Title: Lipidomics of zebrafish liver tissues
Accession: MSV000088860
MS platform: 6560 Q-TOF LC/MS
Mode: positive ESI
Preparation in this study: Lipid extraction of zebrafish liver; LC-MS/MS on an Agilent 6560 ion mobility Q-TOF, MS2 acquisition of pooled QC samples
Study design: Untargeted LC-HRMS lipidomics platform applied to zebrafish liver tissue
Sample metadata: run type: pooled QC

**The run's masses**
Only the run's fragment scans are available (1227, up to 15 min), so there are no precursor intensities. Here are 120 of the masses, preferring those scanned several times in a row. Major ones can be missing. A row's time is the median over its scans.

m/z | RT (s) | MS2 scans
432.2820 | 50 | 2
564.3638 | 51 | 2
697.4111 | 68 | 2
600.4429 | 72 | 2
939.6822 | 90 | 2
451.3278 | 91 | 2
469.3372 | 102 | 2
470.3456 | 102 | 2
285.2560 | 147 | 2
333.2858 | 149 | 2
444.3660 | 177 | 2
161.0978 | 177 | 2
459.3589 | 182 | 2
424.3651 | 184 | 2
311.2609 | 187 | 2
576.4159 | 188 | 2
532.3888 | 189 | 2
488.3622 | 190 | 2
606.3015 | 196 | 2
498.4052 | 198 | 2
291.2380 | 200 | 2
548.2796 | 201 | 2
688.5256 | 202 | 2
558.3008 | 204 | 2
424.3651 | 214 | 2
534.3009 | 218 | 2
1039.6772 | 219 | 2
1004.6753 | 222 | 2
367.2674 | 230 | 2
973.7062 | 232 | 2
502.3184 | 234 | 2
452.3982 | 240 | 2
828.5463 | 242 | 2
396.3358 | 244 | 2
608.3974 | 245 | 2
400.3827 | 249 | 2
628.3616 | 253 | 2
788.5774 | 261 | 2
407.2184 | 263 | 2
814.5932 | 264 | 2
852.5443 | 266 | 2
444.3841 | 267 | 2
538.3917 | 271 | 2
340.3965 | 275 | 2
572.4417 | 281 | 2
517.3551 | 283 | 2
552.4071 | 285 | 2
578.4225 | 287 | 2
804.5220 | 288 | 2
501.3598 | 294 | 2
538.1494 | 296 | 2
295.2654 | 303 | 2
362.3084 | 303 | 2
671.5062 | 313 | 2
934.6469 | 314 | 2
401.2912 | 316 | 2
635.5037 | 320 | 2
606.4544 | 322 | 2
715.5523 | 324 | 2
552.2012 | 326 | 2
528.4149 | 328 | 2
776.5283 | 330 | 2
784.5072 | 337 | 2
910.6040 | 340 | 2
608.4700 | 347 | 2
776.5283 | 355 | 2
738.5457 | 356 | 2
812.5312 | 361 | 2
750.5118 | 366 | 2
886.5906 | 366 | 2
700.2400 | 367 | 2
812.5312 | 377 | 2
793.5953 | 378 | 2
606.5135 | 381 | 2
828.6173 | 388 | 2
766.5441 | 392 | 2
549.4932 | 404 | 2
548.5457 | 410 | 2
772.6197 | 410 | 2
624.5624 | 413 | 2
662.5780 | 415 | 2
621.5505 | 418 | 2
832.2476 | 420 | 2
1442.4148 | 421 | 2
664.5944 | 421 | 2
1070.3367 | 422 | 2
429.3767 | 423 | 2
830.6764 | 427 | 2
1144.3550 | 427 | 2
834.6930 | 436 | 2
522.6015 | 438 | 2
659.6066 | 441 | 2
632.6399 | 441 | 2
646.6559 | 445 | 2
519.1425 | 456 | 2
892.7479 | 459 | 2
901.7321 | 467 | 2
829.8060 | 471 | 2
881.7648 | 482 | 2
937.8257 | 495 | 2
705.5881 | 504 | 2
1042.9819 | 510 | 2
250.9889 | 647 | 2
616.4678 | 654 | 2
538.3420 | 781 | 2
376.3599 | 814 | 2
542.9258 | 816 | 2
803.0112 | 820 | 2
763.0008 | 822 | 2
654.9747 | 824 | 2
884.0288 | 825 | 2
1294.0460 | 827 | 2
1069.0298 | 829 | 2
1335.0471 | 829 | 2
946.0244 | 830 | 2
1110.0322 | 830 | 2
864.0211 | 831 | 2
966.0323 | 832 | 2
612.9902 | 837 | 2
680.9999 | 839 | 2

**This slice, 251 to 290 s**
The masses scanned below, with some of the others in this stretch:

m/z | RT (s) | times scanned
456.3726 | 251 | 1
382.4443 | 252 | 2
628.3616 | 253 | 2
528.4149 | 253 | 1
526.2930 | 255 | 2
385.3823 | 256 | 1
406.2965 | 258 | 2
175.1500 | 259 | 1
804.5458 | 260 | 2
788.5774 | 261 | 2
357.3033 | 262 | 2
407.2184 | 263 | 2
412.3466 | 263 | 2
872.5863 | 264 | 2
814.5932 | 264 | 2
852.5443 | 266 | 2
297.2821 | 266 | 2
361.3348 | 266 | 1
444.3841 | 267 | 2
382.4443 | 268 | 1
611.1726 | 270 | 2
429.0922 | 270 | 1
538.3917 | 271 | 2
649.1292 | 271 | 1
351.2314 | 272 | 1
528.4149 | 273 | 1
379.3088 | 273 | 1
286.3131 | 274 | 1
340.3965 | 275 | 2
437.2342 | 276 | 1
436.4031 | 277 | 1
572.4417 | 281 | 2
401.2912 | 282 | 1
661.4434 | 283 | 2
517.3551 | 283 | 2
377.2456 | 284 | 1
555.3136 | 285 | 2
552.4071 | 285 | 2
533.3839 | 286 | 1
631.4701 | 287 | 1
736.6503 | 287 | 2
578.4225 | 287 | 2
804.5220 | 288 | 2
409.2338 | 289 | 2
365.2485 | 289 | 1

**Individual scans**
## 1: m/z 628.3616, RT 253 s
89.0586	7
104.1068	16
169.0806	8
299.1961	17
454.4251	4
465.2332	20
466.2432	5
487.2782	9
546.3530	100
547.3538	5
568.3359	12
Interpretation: Neutral losses: C2H4O2 to 568.3359. By mass alone: 104.1068 C5H14NO+, 89.0586 C4H9O2+. Formula: undetermined. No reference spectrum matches.

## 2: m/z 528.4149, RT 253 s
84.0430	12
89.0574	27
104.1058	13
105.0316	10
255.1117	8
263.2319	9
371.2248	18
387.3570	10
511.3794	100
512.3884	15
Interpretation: Ion formula probably C26H58NO9+. A better scan would help confirm this.

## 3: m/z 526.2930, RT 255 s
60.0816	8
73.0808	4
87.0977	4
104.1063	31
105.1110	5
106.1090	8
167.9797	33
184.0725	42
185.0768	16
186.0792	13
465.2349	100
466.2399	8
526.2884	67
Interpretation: By mass alone: 104.1063 C5H14NO+, 60.0816 C3H10N+. Formula: undetermined. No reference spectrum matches.

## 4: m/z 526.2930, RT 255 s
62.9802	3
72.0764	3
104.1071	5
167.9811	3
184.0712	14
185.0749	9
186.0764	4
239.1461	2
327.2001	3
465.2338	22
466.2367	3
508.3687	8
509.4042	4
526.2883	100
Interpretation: By mass alone: 104.1071 C5H14NO+. Formula: undetermined. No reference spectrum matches.

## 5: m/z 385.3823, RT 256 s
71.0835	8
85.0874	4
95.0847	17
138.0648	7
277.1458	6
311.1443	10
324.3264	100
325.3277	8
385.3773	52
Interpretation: Ion formula probably C23H49N2O2+. A better scan would help confirm this.
Annotated peaks: 385.3773 C23H49N2O2+ precursor | 324.3264 C21H42NO+ | 95.0847 C7H11+
Candidates for C23H48N2O2 [M+H]+, with the chance of each: CC(C)CCCCCCCCCCCCCCC(=O)NCCC[N+](C)(C)[O-]: 13% | N,N-dimethyl-3-(octadecanoylamino)propan-1-amine oxide, CCCCCCCCCCCCCCCCCC(=O)NCCC[N+](C)(C)[O-]: 6% | N-[3-(2-hydroxyethylamino)propyl]octadecanamide, CCCCCCCCCCCCCCCCCC(=O)NCCCNCCO: 5% | N-[3-(1-hydroxyethylamino)propyl]octadecanamide, CCCCCCCCCCCCCCCCCC(=O)NCCCNC(C)O: 3% | N-[2-(2-hydroxyethylamino)ethyl]nonadecanamide, CCCCCCCCCCCCCCCCCCC(=O)NCCNCCO: 3% | none of these: 70%

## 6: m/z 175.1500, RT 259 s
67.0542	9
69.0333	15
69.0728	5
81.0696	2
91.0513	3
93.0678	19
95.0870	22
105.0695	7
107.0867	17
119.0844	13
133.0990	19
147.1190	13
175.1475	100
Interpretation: Ion formula C13H19+; adduct and structure open. A better scan would help confirm this.

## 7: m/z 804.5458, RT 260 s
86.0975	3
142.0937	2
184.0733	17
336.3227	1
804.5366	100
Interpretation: [M+H]+ of C42H78NO11P; a weak lead is CCCCCCCCCCCCCC(=O)OCC(COP(=O)([O-])OCC[N+](C)(C)C)OC(=O)CCCC=CCC1C(O)CC(O)C1C=CC(O)CCCCC or something close to it.
Annotated peaks: 804.5366 C42H79NO11P+ precursor | 184.0733 C5H15NO4P+

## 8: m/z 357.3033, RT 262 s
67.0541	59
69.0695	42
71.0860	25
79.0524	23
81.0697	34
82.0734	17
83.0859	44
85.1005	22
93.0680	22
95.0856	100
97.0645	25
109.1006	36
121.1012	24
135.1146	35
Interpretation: [M+H]+ of MG 18:1, C21H40O4.
Annotated peaks: 121.1012 C9H13+ | 109.1006 C8H13+ | 97.0645 C6H9O+ | 95.0856 C7H11+ | 85.1005 C6H13+ | 83.0859 C6H11+ | 81.0697 C6H9+ | 71.0860 C5H11+ | 69.0695 C5H9+ | 67.0541 C5H7+

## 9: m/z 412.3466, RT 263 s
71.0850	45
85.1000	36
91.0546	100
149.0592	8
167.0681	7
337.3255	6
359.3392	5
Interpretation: Likely formula C24H42O4 ([M+NH4]+, ion C24H46NO4+).
Annotated peaks: 149.0592 C9H9O2+ | 91.0546 C7H7+ | 85.1000 C6H13+ | 71.0850 C5H11+

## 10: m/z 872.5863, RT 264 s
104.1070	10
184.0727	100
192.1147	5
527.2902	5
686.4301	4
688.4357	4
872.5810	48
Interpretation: Likely formula C50H82NO9P ([M+H]+, ion C50H83NO9P+). Class: Glycerophospholipids.
Annotated peaks: 872.5810 C50H83NO9P+ precursor | 688.4357 C39H63NO7P+ | 527.2902 C31H44O5P+ | 184.0727 C5H15NO4P+ | 104.1070 C5H14NO+

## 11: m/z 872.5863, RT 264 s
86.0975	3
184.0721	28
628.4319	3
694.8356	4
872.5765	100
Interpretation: Ion formula probably C50H83NO9P+. Class: Glycerophospholipids.
Annotated peaks: 872.5765 C50H83NO9P+ precursor | 628.4319 C34H63NO7P+ | 184.0721 C5H15NO4P+

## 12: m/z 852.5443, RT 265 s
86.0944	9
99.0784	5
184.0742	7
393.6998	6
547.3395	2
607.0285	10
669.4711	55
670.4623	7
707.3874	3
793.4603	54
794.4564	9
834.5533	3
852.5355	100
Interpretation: Likely formula C44H80NO11P ([M+Na]+, ion C44H80NNaO11P+). Class: Glycerophospholipids. A better scan would help confirm this.
Annotated peaks: 852.5355 C44H80NNaO11P+ precursor | 794.4564 C40H70NNaO11P+ | 793.4603 C41H71NaO11P+ | 707.3874 C36H61NaO10P+
Candidates for C44H80NO11P [M+Na]+, with the chance of each: CCCCCCCCCCCCCCCC(=O)OCC(COP(=O)([O-])OCC[N+](C)(C)C)OC(=O)CCCC=CCC(C(C)=O)C(C=O)C=CC(O)CCCCC: 10% | p-isopge2-pc, CCCCCCCCCCCCCCCC(=O)OCC(COP(=O)([O-])OCC[N+](C)(C)C)OC(=O)CCCC=CCC1C(=O)CC(O)C1C=CC(O)CCCCC: 6% | CCCCCC=CCC(O)C(O)CCCCCCCC(=O)OC(COC(=O)CCCCCCCCc1oc(CCC)c(C)c1C)COP(=O)([O-])OCC[N+](C)(C)C: 6% | CCCCCCC=CCCCCCCCC(=O)OCC(COP(=O)([O-])OCC[N+](C)(C)C)OC(=O)CCCC=CCC1C(O)CC(O)C1C=CC(O)CCCCC: 5% | none of these: 73%

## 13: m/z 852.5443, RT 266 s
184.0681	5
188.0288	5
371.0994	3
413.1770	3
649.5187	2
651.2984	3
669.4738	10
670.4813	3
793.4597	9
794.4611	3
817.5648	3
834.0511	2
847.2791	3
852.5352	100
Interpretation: Ion formula probably C44H80NNaO11P+.
Annotated peaks: 852.5352 C44H80NNaO11P+ precursor | 793.4597 C41H71NaO11P+
Candidates for C44H80NO11P [M+Na]+, with the chance of each: p-isopge2-pc, CCCCCCCCCCCCCCCC(=O)OCC(COP(=O)([O-])OCC[N+](C)(C)C)OC(=O)CCCC=CCC1C(=O)CC(O)C1C=CC(O)CCCCC: 15% | CCCCCCCCCCCCCCCC(=O)OCC(COP(=O)([O-])OCC[N+](C)(C)C)OC(=O)CCCC=CCC(C(C)=O)C(C=O)C=CC(O)CCCCC: 5% | CCCCCCCCCCCCCCCC(=O)OCC(COP(=O)([O-])OCC[N+](C)(C)C)OC(=O)CCCC=CCC(C=O)C(C=CC(O)CCCCC)C(C)=O: 4% | none of these: 76%

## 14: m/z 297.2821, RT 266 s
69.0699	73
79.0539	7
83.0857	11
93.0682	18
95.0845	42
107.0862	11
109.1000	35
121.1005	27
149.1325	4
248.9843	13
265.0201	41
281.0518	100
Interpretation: Ion formula C19H37O2+; adduct and structure open.
Annotated peaks: 149.1325 C11H17+ | 121.1005 C9H13+ | 109.1000 C8H13+ | 107.0862 C8H11+ | 95.0845 C7H11+ | 83.0857 C6H11+ | 79.0539 C6H7+ | 69.0699 C5H9+

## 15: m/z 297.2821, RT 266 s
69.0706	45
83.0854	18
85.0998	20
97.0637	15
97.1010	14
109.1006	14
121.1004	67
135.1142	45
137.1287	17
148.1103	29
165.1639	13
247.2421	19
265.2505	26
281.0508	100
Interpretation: Likely formula C19H36O2 ([M+H]+, ion C19H37O2+).

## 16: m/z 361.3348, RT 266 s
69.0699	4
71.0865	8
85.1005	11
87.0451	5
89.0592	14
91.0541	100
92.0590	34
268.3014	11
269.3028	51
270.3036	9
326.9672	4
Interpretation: Ion formula probably C21H45O4+. A better scan would help confirm this.
Annotated peaks: 91.0541 C7H7+ | 85.1005 C6H13+ | 71.0865 C5H11+ | 69.0699 C5H9+
Candidates for C21H44O4 [M+H]+, with the chance of each: 2-[2-(2-pentadecoxyethoxy)ethoxy]ethanol, CCCCCCCCCCCCCCCOCCOCCOCCO: 27% | none of these: 73%

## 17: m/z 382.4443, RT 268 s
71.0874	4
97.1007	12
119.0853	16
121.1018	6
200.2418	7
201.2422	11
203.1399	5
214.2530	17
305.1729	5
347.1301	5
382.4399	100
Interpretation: Ion formula probably C26H56N+.

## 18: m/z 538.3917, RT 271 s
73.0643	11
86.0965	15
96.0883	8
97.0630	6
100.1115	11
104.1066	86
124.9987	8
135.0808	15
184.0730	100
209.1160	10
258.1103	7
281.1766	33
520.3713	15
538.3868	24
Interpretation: Fragments are those of a lysophosphatidylcholine. Mass fits LPC 19:0, C27H56NO7P, as [M+H]+.
Annotated peaks: 538.3868 C27H57NO7P+ precursor | 258.1103 C8H21NO6P+ | 209.1160 C12H17O3+ | 184.0730 C5H15NO4P+ | 135.0808 C9H11O+ | 124.9987 C2H6O4P+ | 104.1066 C5H14NO+ | 100.1115 C6H14N+ | 86.0965 C5H12N+ | 73.0643 C4H9O+

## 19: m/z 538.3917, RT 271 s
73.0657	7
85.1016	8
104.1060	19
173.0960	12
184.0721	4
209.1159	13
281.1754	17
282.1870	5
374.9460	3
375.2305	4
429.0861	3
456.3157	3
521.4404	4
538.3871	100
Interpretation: Likely formula C27H56NO7P ([M+H]+, ion C27H57NO7P+).
Annotated peaks: 538.3871 C27H57NO7P+ precursor | 281.1754 C16H25O4+ | 209.1159 C12H17O3+ | 184.0721 C5H15NO4P+ | 173.0960 C12H13O+ | 104.1060 C5H14NO+ | 85.1016 C6H13+ | 73.0657 C4H9O+

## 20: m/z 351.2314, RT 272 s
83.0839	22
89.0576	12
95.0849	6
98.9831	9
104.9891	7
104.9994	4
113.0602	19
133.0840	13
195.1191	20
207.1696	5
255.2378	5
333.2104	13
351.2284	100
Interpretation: By mass alone: 113.0602 C6H9O2+, 95.0849 C7H11+. Formula: undetermined. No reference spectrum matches.

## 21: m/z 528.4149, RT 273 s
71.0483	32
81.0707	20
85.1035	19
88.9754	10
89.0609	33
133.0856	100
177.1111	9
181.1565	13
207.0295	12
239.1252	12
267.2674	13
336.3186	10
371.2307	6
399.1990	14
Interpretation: [M+NH4]+ of C26H54O9; a weak lead is CCCCCCCCCCOCCOCCOCCOCCOCCOCCOCCOCCO or something close to it.
Annotated peaks: 267.2674 C18H35O+ | 177.1111 C8H17O4+ | 133.0856 C6H13O3+ | 81.0707 C6H9+ | 71.0483 C4H7O+

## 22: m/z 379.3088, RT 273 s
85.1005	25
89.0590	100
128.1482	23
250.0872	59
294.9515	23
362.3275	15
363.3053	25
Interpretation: By mass alone: 89.0590 C4H9O2+, 85.1005 C6H13+. Formula: undetermined. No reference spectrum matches.

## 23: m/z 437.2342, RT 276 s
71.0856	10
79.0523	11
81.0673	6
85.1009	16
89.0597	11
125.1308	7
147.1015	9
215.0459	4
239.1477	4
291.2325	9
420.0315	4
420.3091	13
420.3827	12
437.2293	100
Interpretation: By mass alone: 89.0597 C4H9O2+, 85.1009 C6H13+, 71.0856 C5H11+. Formula: undetermined. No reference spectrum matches.

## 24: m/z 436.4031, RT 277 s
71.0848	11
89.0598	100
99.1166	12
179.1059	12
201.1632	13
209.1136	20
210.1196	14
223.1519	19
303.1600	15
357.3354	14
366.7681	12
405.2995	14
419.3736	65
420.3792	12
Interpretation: Ion formula probably C24H54NO5+.
Annotated peaks: 419.3736 C24H51O5+ | 357.3354 C22H45O3+ | 201.1632 C15H21+ | 99.1166 C7H15+ | 71.0848 C5H11+
Candidates for C24H50O5 [M+NH4]+, with the chance of each: 2-[2-[2-(2-hexadecoxyethoxy)ethoxy]ethoxy]ethanol, CCCCCCCCCCCCCCCCOCCOCCOCCOCCO: 29% | CCCOCCOCCOCCOCCOCCC(C)CC(C)CCCC(C)C: 4% | none of these: 67%

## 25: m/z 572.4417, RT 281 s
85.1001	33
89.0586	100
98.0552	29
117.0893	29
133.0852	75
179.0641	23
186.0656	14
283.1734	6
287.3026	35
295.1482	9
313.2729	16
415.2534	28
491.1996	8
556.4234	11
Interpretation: Likely CCCCCCCCCCOCCOCCOCCOCCOCCOCCOCCOCCOCCO or a close isomer (C28H58O10, [M+NH4]+). Class: Organooxygen compounds.
Annotated peaks: 415.2534 C18H39O10+ | 313.2729 C19H37O3+ | 283.1734 C12H27O7+ | 133.0852 C6H13O3+ | 89.0586 C4H9O2+ | 85.1001 C6H13+

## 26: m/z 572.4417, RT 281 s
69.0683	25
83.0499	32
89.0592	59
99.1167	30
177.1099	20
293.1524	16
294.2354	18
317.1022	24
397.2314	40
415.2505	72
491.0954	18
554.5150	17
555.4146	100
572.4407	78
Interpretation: By mass alone: 99.1167 C7H15+, 89.0592 C4H9O2+, 83.0499 C5H7O+. Formula: undetermined. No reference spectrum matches.

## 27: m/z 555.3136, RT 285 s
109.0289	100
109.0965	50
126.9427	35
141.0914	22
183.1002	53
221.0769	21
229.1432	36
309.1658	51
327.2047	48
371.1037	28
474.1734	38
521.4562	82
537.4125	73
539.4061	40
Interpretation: By mass alone: 141.0914 C8H13O2+, 109.0289 C6H5O2+. Formula: undetermined. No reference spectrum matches.

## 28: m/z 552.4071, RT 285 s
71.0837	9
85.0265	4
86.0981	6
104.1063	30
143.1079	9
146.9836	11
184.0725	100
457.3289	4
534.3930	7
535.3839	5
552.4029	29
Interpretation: Likely formula C28H58NO7P ([M+H]+, ion C28H59NO7P+). Class: Glycerophospholipids.
Annotated peaks: 552.4029 C28H59NO7P+ precursor | 534.3930 C28H57NO6P+ | 457.3289 C22H50O7P+ | 184.0725 C5H15NO4P+ | 146.9836 C4H4O4P+ | 104.1063 C5H14NO+

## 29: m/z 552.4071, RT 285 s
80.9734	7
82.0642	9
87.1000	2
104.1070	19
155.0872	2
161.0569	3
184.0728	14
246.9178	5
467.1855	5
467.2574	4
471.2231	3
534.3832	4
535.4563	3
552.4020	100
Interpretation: Fragments are those of a lysophosphatidylcholine. Mass fits LPC 20:0, C28H58NO7P, as [M+H]+.
Annotated peaks: 552.4020 C28H59NO7P+ precursor | 184.0728 C5H15NO4P+ | 104.1070 C5H14NO+ | 82.0642 C5H8N+ | 80.9734 H2O3P+

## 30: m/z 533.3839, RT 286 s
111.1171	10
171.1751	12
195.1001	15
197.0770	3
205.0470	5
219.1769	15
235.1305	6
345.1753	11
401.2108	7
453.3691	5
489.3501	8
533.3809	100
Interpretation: By mass alone: 171.1751 C11H23O+, 111.1171 C8H15+. Formula: undetermined. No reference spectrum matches.

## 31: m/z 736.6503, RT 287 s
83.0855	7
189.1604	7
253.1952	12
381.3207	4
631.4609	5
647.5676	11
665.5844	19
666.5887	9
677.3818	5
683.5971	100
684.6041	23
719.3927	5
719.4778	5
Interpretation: Ion formula probably C45H86NO6+.
Annotated peaks: 684.6041 C45H80O4+• | 683.5971 C45H79O4+ | 665.5844 C45H77O3+ | 253.1952 C19H25+ | 83.0855 C6H11+

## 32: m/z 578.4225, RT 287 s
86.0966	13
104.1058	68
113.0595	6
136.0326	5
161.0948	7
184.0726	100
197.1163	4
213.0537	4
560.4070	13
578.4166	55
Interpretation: LPC 22:1, C30H60NO7P, [M+H]+; lysophosphatidylcholine by its class-specific fragments. The chain is known only by its carbons and double bonds.
Annotated peaks: 578.4166 C30H61NO7P+ precursor | 560.4070 C30H59NO6P+ | 197.1163 C11H17O3+ | 184.0726 C5H15NO4P+ | 113.0595 C6H9O2+ | 86.0966 C5H12N+

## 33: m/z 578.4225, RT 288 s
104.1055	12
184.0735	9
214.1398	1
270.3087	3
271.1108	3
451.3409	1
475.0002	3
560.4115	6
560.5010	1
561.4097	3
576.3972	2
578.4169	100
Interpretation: Fragments are those of a lysophosphatidylcholine. Mass fits LPC 22:1, C30H60NO7P, as [M+H]+.
Annotated peaks: 578.4169 C30H61NO7P+ precursor | 184.0735 C5H15NO4P+

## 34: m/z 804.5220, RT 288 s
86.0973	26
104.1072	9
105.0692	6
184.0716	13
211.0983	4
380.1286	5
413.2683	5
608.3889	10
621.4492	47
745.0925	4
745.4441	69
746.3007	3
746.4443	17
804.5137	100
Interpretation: Ion formula probably C43H76NNaO9P+.
Annotated peaks: 804.5137 C43H76NNaO9P+ precursor | 746.4443 C40H68NaO9P+• | 745.4441 C40H67NaO9P+ | 105.0692 C8H9+ | 104.1072 C5H14NO+ | 86.0973 C5H12N+

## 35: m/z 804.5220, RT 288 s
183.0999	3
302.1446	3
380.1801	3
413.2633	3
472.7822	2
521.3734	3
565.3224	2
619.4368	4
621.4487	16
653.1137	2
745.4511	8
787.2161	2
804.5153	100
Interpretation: Ion formula probably C43H76NNaO9P+.
Annotated peaks: 804.5153 C43H76NNaO9P+ precursor | 380.1801 C14H32NNaO7P+ | 183.0999 C8H16NaO3+

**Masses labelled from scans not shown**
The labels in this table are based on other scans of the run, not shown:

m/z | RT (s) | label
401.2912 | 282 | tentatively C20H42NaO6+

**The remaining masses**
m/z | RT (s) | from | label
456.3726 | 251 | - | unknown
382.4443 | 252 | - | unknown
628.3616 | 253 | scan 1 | unknown
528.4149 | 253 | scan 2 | tentatively C26H58NO9+
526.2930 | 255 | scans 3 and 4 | unknown
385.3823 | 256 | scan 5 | tentatively C23H49N2O2+
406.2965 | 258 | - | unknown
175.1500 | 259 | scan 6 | probably C13H19+
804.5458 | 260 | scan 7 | tentatively CCCCCCCCCCCCCC(=O)OCC(COP(=O)([O-])OCC[N+](C)(C)C)OC(=O)CCCC=CCC1C(O)CC(O)C1C=CC(O)CCCCC or an isomer, C42H78NO11P [M+H]+
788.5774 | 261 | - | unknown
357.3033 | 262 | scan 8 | MG 18:1, C21H40O4 [M+H]+
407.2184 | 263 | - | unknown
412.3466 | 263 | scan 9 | probably C24H42O4 [M+NH4]+
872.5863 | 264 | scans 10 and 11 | probably C50H82NO9P [M+H]+
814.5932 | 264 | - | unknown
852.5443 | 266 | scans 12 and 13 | probably C44H80NO11P [M+Na]+
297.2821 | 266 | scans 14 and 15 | probably C19H36O2 [M+H]+
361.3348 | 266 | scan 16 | tentatively C21H45O4+
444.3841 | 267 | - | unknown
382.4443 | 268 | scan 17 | tentatively C26H56N+
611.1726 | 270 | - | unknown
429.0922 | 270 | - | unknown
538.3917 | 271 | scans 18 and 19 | LPC 19:0, C27H56NO7P [M+H]+
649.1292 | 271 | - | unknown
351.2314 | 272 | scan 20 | unknown
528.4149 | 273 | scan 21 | tentatively CCCCCCCCCCOCCOCCOCCOCCOCCOCCOCCOCCO or an isomer, C26H54O9 [M+NH4]+, usually a lab contaminant
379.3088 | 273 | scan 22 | unknown
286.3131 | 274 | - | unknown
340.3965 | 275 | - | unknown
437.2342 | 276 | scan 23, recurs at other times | unknown (perhaps background, or a peak's tail)
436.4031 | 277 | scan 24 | tentatively C24H54NO5+
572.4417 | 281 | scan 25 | likely CCCCCCCCCCOCCOCCOCCOCCOCCOCCOCCOCCOCCO or an isomer, C28H58O10 [M+NH4]+, usually a lab contaminant
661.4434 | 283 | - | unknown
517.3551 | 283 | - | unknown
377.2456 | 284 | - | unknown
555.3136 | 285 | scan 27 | unknown
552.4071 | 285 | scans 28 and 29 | LPC 20:0, C28H58NO7P [M+H]+
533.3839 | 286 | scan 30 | unknown
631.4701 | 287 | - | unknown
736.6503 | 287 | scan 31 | tentatively C45H86NO6+
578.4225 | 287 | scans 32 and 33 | LPC 22:1, C30H60NO7P [M+H]+
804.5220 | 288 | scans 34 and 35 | tentatively C43H76NNaO9P+
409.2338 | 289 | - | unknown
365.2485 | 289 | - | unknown